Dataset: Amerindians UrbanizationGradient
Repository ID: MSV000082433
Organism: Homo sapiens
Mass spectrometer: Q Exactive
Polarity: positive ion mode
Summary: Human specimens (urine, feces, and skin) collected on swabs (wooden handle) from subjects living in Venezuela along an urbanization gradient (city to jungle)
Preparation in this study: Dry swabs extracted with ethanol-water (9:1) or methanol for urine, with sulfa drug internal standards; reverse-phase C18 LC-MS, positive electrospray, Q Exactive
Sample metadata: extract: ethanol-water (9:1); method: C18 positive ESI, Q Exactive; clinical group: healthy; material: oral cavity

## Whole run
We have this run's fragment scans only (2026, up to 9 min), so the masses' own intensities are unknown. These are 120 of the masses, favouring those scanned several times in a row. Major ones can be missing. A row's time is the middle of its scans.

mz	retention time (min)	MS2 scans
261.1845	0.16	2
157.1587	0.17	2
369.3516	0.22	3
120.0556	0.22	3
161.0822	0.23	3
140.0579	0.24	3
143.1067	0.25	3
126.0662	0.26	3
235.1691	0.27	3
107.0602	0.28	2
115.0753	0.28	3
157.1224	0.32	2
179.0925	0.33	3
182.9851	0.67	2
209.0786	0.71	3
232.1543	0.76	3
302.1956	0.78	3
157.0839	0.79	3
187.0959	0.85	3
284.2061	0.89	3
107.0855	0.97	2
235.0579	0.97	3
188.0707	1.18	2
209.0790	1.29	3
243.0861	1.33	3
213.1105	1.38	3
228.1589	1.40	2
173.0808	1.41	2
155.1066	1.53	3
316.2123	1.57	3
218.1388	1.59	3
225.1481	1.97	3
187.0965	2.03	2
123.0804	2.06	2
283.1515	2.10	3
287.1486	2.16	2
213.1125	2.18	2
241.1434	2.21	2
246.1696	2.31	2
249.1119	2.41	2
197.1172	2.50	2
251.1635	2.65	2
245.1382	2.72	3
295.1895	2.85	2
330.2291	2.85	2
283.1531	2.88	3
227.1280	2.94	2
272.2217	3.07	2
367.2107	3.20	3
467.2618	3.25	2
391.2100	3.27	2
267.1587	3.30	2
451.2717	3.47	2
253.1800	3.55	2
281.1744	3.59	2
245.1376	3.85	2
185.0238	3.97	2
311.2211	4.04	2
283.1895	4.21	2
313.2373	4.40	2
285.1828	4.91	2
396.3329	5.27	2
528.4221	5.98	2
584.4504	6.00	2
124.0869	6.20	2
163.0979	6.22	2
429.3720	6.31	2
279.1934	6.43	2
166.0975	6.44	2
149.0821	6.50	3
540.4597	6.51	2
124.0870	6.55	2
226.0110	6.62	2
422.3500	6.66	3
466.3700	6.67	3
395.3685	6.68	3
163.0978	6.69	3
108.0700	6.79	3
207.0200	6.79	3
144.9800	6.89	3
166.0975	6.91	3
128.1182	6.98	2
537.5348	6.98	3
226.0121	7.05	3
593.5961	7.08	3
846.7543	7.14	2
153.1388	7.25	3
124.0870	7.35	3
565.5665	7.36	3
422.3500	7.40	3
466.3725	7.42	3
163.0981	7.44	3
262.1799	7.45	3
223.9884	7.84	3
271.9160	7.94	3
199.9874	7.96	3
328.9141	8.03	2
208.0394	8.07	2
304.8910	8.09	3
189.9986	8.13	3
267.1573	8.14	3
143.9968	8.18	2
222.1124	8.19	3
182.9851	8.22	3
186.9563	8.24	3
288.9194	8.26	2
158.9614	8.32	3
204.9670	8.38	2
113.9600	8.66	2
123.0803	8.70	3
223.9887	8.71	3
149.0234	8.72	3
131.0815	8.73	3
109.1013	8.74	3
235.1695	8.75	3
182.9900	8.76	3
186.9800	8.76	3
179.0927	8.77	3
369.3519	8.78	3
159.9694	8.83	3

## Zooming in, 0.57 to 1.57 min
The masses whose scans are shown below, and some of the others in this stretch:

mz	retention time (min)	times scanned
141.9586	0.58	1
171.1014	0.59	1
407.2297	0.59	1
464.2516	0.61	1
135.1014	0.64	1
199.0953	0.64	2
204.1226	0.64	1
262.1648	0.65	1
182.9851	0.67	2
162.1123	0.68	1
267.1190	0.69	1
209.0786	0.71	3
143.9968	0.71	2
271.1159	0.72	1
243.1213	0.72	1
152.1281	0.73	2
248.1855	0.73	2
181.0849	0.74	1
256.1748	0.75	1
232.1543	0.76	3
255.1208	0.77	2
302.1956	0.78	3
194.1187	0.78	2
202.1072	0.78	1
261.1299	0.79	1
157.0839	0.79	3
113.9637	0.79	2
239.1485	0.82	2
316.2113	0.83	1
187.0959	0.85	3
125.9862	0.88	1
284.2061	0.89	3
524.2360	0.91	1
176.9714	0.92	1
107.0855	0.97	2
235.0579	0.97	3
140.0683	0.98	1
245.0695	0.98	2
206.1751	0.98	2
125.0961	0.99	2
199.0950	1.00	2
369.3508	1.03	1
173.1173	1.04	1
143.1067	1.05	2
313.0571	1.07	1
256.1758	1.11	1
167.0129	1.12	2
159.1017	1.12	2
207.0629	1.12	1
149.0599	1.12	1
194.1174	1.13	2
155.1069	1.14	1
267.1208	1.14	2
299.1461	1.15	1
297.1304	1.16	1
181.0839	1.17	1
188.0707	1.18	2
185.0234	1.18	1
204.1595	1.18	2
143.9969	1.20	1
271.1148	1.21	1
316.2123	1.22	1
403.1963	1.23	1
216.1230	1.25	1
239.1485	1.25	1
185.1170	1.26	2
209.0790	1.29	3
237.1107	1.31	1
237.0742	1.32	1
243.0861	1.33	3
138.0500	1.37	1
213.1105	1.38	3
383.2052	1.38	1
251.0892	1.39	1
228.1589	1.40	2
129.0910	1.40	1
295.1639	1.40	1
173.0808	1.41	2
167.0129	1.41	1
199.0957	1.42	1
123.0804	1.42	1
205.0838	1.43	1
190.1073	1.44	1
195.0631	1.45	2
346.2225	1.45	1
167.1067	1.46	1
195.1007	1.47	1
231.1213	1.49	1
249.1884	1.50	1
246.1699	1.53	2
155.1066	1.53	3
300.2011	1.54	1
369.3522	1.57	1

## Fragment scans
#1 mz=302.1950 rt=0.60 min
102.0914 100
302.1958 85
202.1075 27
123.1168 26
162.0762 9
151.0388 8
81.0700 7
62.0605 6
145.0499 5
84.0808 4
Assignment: Tentatively CC1(C)CC(OC(=O)CCC(=O)O)CC(C)(C)N1CCO or a related isomer (C15H27NO5, [M+H]+). (p = 0.51).
Peak formulas, by exact mass: 62.0605 = C2H8NO+; 81.0700 = C6H9+; 84.0808 = C5H10N+; 102.0914 = C5H12NO+; 123.1168 = C9H15+; 145.0499 = C6H9O4+; 151.0388 = C8H7O3+; 162.0762 = C6H12NO4+; 202.1075 = C9H16NO4+; 302.1958 = C15H28NO5+ (precursor)

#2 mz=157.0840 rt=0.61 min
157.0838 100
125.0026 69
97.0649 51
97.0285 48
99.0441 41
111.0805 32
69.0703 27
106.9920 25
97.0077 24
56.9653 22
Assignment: Ion formula probably C6H14NaO3+.

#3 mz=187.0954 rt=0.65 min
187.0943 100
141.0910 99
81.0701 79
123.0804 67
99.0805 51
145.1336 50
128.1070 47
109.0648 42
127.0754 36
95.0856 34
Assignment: Losses from the precursor: CH2O2 to 141.0910, C2H4O2 to 127.0754. Fragments with one fitting formula: 95.0856 C7H11+, 81.0701 C6H9+. No confident formula. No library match.

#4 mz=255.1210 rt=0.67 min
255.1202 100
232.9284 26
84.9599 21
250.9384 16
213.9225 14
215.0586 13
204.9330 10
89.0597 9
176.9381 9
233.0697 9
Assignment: C11H20NaO5+; most likely C11H20O5 as [M+Na]+. No structure assigned.

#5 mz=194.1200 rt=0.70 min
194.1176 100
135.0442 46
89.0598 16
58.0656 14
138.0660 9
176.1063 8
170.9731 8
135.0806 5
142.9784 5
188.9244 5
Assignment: C11H16NO2+; most likely C11H15NO2 as [M+H]+. No structure assigned. (p = 0.85).
Peak formulas, by exact mass: 58.0656 = C3H8N+; 135.0442 = C8H7O2+ (C3H9N lost); 135.0806 = C9H11O+ (C2H5NO lost); 176.1063 = C11H14NO+ (H2O lost); 194.1176 = C11H16NO2+ (precursor)

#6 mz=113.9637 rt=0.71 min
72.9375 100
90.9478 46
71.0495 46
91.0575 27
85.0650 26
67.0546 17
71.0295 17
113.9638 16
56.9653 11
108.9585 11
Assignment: No confident formula. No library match.

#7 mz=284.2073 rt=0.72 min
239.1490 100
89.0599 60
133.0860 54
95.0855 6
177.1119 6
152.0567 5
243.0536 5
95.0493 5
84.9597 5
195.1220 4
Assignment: Tentatively 3,6,9,12,15-Pentaoxaheptadecan-1-ol, CCOCCOCCOCCOCCOCCO (C12H26O6, [M+NH4]+). (p = 0.52). Class: Organooxygen compounds.
Ranked candidates for C12H26O6 [M+NH4]+: 3,6,9,12,15-Pentaoxaheptadecan-1-ol, CCOCCOCCOCCOCCOCCO (52%); none of these (48%)
Peak formulas, by exact mass: 89.0599 = C4H9O2+; 95.0493 = C6H7O+; 95.0855 = C7H11+; 195.1220 = C8H19O5+ (C4H11NO lost); 239.1490 = C10H23O6+ (C2H7N lost)

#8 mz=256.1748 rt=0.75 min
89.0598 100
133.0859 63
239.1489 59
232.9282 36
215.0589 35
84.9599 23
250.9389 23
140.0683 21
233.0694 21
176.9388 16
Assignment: Tentatively pentaethylene glycol, OCCOCCOCCOCCOCCO (C10H22O6, [M+NH4]+). (p = 0.53). Class: Organooxygen compounds.
Ranked candidates for C10H22O6 [M+NH4]+: pentaethylene glycol, OCCOCCOCCOCCOCCO (53%); none of these (47%)
Peak formulas, by exact mass: 89.0598 = C4H9O2+; 239.1489 = C10H23O6+ (NH3 lost)

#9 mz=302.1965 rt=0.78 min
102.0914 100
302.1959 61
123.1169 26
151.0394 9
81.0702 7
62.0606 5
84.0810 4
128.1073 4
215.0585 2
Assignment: Tentatively CC1(C)CC(OC(=O)CCC(=O)O)CC(C)(C)N1CCO (C15H27NO5, [M+H]+). (p = 0.64).
Ranked candidates for C15H27NO5 [M+H]+: CC1(C)CC(OC(=O)CCC(=O)O)CC(C)(C)N1CCO (64%); CC1(C)CC(O)CC(C)(C)N1CCOC(=O)CCC(=O)O (5%); CCON1C(C)(C)CC(OC(=O)CCC(=O)O)CC1(C)C (4%); CC(O)N1C(C)(C)CC(OC(=O)CCC(=O)O)CC1(C)C (3%); none of these (24%)
Peak formulas, by exact mass: 62.0606 = C2H8NO+; 81.0702 = C6H9+; 102.0914 = C5H12NO+; 123.1169 = C9H15+; 151.0394 = C8H7O3+; 302.1959 = C15H28NO5+ (precursor)

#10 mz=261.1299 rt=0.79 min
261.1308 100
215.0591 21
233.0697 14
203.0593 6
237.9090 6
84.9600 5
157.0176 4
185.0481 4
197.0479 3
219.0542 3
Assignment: Comes out with scan 8, and the two masses fit one molecule, C10H22O6, as [M+NH4]+ there and [M+Na]+ here. The ion is then C10H22NaO6+.

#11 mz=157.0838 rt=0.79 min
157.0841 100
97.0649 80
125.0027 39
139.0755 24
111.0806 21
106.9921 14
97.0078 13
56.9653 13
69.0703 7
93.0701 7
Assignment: Ion formula probably C6H14NaO3+. This scan alone may not settle the call.

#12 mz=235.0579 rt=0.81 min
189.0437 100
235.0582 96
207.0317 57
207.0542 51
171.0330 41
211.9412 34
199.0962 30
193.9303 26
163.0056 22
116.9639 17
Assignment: Ion formula probably C10H12NaO5+. This scan alone may not settle the call. Some main peaks are unassigned, so the spectrum may be mixed.

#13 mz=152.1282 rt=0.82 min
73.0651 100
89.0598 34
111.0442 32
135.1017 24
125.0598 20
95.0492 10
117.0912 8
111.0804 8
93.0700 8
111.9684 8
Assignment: Tentatively 2-(2-Ethoxyethoxy)ethanol, CCOCCOCCO (C6H14O3, [M+NH4]+). (p = 0.64). Class: Organooxygen compounds.
Ranked candidates for C6H14O3 [M+NH4]+: 2-(2-Ethoxyethoxy)ethanol, CCOCCOCCO (64%); none of these (36%)
Peak formulas, by exact mass: 73.0651 = C4H9O+; 89.0598 = C4H9O2+; 117.0912 = C6H13O2+ (H2O + NH3 lost); 135.1017 = C6H15O3+ (NH3 lost)

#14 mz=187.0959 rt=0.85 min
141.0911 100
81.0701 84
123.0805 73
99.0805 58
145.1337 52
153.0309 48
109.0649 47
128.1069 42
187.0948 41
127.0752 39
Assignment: Losses from the precursor: CH2O2 to 141.0911, C2H4O2 to 127.0752. Fragments with one fitting formula: 81.0701 C6H9+. No confident formula. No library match.

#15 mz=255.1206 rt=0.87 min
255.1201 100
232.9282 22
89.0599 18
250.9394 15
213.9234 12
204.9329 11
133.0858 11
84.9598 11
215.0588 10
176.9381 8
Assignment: C11H20NaO5+; most likely C11H20O5 as [M+Na]+. No structure assigned.

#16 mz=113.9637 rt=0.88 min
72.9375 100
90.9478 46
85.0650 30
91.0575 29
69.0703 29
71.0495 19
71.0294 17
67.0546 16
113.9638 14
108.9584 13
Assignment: Likely iron adduct ion: FeC2H4NO+. This scan alone may not settle the call. (p = 0.95)

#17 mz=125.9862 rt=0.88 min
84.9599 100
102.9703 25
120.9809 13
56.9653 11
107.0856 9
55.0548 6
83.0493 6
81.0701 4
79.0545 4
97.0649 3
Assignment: Likely calcium adduct ion: CaC3H4NO2+. (p = 0.65)

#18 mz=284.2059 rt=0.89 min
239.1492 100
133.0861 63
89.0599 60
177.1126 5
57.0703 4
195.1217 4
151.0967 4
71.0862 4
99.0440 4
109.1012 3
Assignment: Tentatively 3,6,9,12,15-Pentaoxaheptadecan-1-ol, CCOCCOCCOCCOCCOCCO (C12H26O6, [M+NH4]+). (p = 0.53). Class: Organooxygen compounds.
Ranked candidates for C12H26O6 [M+NH4]+: 3,6,9,12,15-Pentaoxaheptadecan-1-ol, CCOCCOCCOCCOCCOCCO (53%); none of these (47%)
Peak formulas, by exact mass: 89.0599 = C4H9O2+; 239.1492 = C10H23O6+ (C2H7N lost)

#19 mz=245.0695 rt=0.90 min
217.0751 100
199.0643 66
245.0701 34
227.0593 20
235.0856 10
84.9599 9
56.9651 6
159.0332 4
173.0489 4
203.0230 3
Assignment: Reads as metal adduct ion. (p = 0.85)

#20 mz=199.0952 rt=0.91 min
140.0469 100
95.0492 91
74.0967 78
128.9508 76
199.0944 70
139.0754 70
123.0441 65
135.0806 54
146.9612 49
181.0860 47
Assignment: Losses from the precursor: H2O to 181.0860, C2H4O2 to 139.0754. No confident formula. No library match.

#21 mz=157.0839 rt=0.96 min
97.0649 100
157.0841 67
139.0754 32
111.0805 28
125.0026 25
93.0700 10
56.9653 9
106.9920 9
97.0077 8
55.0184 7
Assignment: Appears at about the same time as scan 13, and the two masses fit one molecule, C6H14O3, as [M+NH4]+ there and [M+Na]+ here. The ion is then C6H14NaO3+.
Peak formulas, by exact mass: 55.0184 = C3H3O+; 97.0649 = C6H9O+; 157.0841 = C6H14NaO3+ (precursor)

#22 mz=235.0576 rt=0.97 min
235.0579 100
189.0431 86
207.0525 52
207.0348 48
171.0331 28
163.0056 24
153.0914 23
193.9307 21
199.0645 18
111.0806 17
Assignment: Ion formula probably C10H12NaO5+. This scan alone may not settle the call. Some main peaks are unassigned, so the spectrum may be mixed.

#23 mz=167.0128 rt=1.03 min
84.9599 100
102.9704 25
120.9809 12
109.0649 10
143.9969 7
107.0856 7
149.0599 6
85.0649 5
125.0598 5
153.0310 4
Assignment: Reads as inorganic or metal-containing ion. (p = 0.80)

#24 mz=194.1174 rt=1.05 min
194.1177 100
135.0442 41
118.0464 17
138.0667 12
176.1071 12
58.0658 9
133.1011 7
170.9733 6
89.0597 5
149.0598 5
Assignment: C11H16NO2+; most likely C11H15NO2 as [M+H]+. No structure assigned. (p = 0.82).
Peak formulas, by exact mass: 58.0658 = C3H8N+; 135.0442 = C8H7O2+ (C3H9N lost); 149.0598 = C9H9O2+ (C2H7N lost); 176.1071 = C11H14NO+ (H2O lost); 194.1177 = C11H16NO2+ (precursor)

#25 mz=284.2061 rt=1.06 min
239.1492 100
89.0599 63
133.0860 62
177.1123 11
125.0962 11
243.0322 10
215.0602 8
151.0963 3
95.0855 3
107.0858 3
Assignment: Tentatively 3,6,9,12,15-Pentaoxaheptadecan-1-ol, CCOCCOCCOCCOCCOCCO (C12H26O6, [M+NH4]+). (p = 0.53). Class: Organooxygen compounds.
Ranked candidates for C12H26O6 [M+NH4]+: 3,6,9,12,15-Pentaoxaheptadecan-1-ol, CCOCCOCCOCCOCCOCCO (53%); none of these (47%)
Peak formulas, by exact mass: 89.0599 = C4H9O2+; 239.1492 = C10H23O6+ (C2H7N lost)

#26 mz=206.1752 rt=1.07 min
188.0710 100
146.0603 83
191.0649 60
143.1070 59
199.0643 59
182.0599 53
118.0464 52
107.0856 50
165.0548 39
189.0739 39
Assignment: C10H24NO3+; most likely C10H20O3 as [M+NH4]+. No structure assigned. Some main peaks are unassigned, so the spectrum may be mixed.

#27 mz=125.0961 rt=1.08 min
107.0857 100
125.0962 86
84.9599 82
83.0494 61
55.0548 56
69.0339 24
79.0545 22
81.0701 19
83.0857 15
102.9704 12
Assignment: C8H13O+; most likely C8H12O as [M+H]+. No structure assigned. (p = 0.75).
Peak formulas, by exact mass: 55.0548 = C4H7+ (C4H6O lost); 69.0339 = C4H5O+ (C4H8 lost); 79.0545 = C6H7+ (C2H6O lost); 81.0701 = C6H9+ (C2H4O lost); 83.0494 = C5H7O+ (C3H6 lost); 83.0857 = C6H11+ (C2H2O lost); 107.0857 = C8H11+ (H2O lost)

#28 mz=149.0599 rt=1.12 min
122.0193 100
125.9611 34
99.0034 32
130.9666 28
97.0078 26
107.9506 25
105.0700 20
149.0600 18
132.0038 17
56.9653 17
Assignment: Ion formula probably C9H9O2+. This scan alone may not settle the call. Some main peaks are unassigned, so the spectrum may be mixed.

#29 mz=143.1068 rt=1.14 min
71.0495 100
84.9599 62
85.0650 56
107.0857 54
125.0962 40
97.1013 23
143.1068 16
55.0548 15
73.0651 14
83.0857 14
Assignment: C8H15O2+; most likely C8H14O2 as [M+H]+. No structure assigned. (p = 0.89).
Peak formulas, by exact mass: 55.0548 = C4H7+ (C4H8O2 lost); 71.0495 = C4H7O+ (C4H8O lost); 73.0651 = C4H9O+ (C4H6O lost); 83.0857 = C6H11+ (C2H4O2 lost); 85.0650 = C5H9O+ (C3H6O lost); 97.1013 = C7H13+ (CH2O2 lost); 107.0857 = C8H11+ (2 H2O lost); 143.1068 = C8H15O2+ (precursor)

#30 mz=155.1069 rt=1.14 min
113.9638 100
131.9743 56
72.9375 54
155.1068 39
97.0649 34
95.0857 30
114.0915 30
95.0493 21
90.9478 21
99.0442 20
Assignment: C9H15O2+; most likely C9H14O2 as [M+H]+. No structure assigned. Some main peaks are unassigned, so the spectrum may be mixed.

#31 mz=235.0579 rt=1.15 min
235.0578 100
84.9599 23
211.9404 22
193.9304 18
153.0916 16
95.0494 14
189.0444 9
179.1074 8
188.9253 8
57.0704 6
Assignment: Ion formula probably C10H12NaO5+. This scan alone may not settle the call.

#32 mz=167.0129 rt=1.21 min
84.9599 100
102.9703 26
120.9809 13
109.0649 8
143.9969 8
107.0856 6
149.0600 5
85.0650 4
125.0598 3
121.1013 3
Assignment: Reads as inorganic or metal-containing ion. (p = 0.80)

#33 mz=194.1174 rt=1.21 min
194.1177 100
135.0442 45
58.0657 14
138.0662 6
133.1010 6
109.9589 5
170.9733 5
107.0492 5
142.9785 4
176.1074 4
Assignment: C11H16NO2+; most likely C11H15NO2 as [M+H]+. No structure assigned. (p = 0.78).
Peak formulas, by exact mass: 58.0657 = C3H8N+; 107.0492 = C7H7O+ (C4H9NO lost); 135.0442 = C8H7O2+ (C3H9N lost); 176.1074 = C11H14NO+ (H2O lost); 194.1177 = C11H16NO2+ (precursor)

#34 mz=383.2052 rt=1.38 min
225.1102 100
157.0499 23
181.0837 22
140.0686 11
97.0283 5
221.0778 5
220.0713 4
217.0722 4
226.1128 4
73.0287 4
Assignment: Candidate ion formulas, none certain: C18H32NaO7+, score 0.08. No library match.

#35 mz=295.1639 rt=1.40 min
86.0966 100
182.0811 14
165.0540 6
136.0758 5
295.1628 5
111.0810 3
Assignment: Tentatively H-Leu-Tyr-OH, CC(C)CC(N)C(=O)NC(Cc1ccc(O)cc1)C(=O)O or a related isomer (C15H22N2O4, [M+H]+). (p = 0.65). Class: Carboxylic acids and derivatives.
Peak formulas, by exact mass: 86.0966 = C5H12N+; 136.0758 = C8H10NO+; 165.0540 = C9H9O3+; 182.0811 = C9H12NO3+; 295.1628 = C15H23N2O4+ (precursor)

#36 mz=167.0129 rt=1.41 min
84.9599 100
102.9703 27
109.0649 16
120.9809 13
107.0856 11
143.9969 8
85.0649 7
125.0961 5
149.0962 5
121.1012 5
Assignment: Reads as inorganic or metal-containing ion. (p = 0.80)

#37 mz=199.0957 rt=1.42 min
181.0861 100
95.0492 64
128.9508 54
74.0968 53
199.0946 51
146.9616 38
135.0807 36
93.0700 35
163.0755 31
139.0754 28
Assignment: Losses from the precursor: H2O to 181.0861, 2 H2O to 163.0755, C2H4O2 to 139.0754, CH2O2 + H2O to 135.0807. Fragments with one fitting formula: 93.0700 C7H9+. No confident formula. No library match.

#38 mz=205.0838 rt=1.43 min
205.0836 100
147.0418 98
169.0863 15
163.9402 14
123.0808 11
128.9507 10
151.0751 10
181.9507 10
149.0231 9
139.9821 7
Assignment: Ion formula probably C10H14NaO3+. (p = 0.78).
Peak formulas, by exact mass: 147.0418 = C7H8NaO2+ (C3H6O lost); 151.0751 = C9H11O2+ (CH3NaO lost); 169.0863 = C9H13O3+ (CHNa lost); 205.0836 = C10H14NaO3+ (precursor)

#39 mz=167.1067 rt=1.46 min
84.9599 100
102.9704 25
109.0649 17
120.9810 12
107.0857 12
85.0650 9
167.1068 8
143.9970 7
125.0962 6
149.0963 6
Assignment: C10H15O2+; most likely C10H14O2 as [M+H]+. No structure assigned. Some main peaks are unassigned, so the spectrum may be mixed.

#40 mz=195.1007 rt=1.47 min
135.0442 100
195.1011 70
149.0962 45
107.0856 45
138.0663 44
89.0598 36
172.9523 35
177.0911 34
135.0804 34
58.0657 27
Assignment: Losses from the precursor: H2O to 177.0911, CH2O2 to 149.0962, C2H4O2 to 135.0804. Fragments with one fitting formula: 107.0856 C8H11+, 89.0598 C4H9O2+, 58.0657 C3H8N+. Often a marker: 89.0598 (polyethylene glycol unit); isomers are possible. No confident formula. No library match.

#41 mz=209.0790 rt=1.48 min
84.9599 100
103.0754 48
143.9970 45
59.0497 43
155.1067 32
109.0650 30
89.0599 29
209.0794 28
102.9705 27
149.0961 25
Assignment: Ion formula probably C9H14NaO4+. This ion alone may not settle the call.

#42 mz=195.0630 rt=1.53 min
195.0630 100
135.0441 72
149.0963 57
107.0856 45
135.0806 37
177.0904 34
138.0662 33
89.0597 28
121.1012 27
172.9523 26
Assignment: Fragments with one fitting formula: 138.0662 C6H8N3O+, 89.0597 C4H9O2+. Often a marker: 89.0597 (polyethylene glycol unit); isomers are possible. No confident formula. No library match.

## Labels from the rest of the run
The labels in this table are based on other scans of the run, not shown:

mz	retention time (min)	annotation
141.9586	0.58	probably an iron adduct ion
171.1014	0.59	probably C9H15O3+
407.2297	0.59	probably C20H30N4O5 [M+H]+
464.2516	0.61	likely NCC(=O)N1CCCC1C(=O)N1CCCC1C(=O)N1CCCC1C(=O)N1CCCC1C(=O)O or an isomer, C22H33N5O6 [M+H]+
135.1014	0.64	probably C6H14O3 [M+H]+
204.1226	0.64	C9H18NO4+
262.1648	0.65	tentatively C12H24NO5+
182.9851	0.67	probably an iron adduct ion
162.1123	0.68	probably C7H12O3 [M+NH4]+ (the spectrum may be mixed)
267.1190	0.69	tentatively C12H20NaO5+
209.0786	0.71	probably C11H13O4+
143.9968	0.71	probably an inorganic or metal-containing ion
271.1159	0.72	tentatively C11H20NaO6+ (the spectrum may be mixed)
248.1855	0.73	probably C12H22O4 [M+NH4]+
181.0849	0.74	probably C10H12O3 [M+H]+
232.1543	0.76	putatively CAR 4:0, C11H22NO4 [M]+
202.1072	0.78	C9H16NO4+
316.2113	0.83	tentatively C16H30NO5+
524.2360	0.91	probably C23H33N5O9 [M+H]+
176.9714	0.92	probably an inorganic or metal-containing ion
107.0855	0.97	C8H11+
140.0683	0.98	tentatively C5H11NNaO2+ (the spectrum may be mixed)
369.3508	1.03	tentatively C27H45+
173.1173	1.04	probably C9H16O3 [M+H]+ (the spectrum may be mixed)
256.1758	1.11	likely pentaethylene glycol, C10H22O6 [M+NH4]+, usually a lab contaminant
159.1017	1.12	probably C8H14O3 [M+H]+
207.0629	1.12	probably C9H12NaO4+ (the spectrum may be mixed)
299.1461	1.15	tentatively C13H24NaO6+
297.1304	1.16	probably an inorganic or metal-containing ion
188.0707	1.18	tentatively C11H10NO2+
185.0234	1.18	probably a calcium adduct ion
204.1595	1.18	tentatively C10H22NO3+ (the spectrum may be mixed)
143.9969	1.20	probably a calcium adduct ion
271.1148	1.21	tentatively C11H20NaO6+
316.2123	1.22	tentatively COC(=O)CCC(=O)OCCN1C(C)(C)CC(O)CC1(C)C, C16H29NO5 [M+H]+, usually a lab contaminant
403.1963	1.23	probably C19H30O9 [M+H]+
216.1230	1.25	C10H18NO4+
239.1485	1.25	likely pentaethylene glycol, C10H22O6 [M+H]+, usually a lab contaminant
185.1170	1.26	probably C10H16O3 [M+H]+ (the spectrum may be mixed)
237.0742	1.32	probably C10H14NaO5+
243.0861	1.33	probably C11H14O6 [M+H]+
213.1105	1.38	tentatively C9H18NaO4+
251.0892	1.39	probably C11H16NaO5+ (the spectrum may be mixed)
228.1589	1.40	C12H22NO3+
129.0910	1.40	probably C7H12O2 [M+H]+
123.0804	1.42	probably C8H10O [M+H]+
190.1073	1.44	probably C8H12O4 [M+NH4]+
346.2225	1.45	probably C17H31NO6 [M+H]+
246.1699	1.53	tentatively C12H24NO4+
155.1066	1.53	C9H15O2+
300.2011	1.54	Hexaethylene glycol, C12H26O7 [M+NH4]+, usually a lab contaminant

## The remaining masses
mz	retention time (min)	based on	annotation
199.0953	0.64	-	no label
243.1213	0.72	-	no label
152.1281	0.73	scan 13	tentatively 2-(2-Ethoxyethoxy)ethanol, C6H14O3 [M+NH4]+, usually a lab contaminant
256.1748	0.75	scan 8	tentatively pentaethylene glycol, C10H22O6 [M+NH4]+, usually a lab contaminant
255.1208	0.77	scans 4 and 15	probably C11H20O5 [M+Na]+
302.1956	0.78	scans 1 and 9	tentatively CC1(C)CC(OC(=O)CCC(=O)O)CC(C)(C)N1CCO or an isomer, C15H27NO5 [M+H]+, usually a lab contaminant
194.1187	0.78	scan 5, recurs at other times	probably C11H15NO2 [M+H]+ (perhaps background, or a peak's tail)
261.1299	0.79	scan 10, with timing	probably [M+Na]+ of the molecule that gives 256.1748 (tentatively pentaethylene glycol), usually a lab contaminant
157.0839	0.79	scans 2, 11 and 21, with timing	probably [M+Na]+ of the molecule that gives 152.1281 (tentatively 2-(2-Ethoxyethoxy)ethanol), usually a lab contaminant
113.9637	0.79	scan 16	probably an iron adduct ion
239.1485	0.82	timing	probably [M+H]+ of the molecule that gives 256.1748 (tentatively pentaethylene glycol), usually a lab contaminant
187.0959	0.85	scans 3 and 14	no label
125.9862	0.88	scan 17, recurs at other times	probably a calcium adduct ion (perhaps background, or a peak's tail)
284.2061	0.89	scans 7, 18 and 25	tentatively 3,6,9,12,15-Pentaoxaheptadecan-1-ol, C12H26O6 [M+NH4]+, usually a lab contaminant
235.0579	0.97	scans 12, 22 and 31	tentatively C10H12NaO5+ (the spectrum may be mixed)
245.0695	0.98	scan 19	probably a metal adduct ion
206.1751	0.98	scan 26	probably C10H20O3 [M+NH4]+ (the spectrum may be mixed)
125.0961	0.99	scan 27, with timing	probably [M+H-H2O]+ of the molecule that gives 143.1067 (C8H14O2)
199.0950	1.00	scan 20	no label
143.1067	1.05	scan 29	probably C8H14O2 [M+H]+
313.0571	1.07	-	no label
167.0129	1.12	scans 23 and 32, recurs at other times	probably an inorganic or metal-containing ion (perhaps background, or a peak's tail)
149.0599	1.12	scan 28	tentatively C9H9O2+ (the spectrum may be mixed)
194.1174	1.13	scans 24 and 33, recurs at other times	probably C11H15NO2 [M+H]+ (perhaps background, or a peak's tail)
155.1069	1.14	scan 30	probably C9H14O2 [M+H]+ (the spectrum may be mixed)
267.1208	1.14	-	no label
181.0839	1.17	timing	probably [M+Na]+ of the molecule that gives 159.1017 (C8H14O3)
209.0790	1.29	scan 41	tentatively C9H14NaO4+
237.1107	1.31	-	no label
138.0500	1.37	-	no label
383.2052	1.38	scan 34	no label
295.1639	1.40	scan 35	tentatively H-Leu-Tyr-OH or an isomer, C15H22N2O4 [M+H]+
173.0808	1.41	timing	probably [M+H]+ of the molecule that gives 190.1073 (C8H12O4)
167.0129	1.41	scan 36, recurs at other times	probably an inorganic or metal-containing ion (perhaps background, or a peak's tail)
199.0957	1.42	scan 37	no label
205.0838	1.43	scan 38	tentatively C10H14NaO3+
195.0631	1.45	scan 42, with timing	probably [M+Na]+ of the molecule that gives 190.1073 (C8H12O4)
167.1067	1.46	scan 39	probably C10H14O2 [M+H]+ (the spectrum may be mixed)
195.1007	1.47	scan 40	no label
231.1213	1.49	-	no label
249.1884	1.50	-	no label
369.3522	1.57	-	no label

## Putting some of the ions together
- At 0.73 min, 2 masses probably come from one molecule, tentatively 2-(2-Ethoxyethoxy)ethanol (C6H14O3), usually a lab contaminant: 152.1281 [M+NH4]+ and 157.0839 [M+Na]+.
- At 0.75 min, 3 masses probably come from one molecule, tentatively pentaethylene glycol (C10H22O6), usually a lab contaminant: 256.1748 [M+NH4]+, 239.1485 [M+H]+ and 261.1299 [M+Na]+.
- At 1.05 min, 2 masses probably come from one molecule, C8H14O2: 143.1067 [M+H]+ and 125.0961 [M+H-H2O]+.
- At 1.12 min, 2 masses probably come from one molecule, C8H14O3: 159.1017 [M+H]+ and 181.0839 [M+Na]+.
- At 1.44 min, 3 masses probably come from one molecule, C8H12O4: 190.1073 [M+NH4]+, 173.0808 [M+H]+ and 195.0631 [M+Na]+.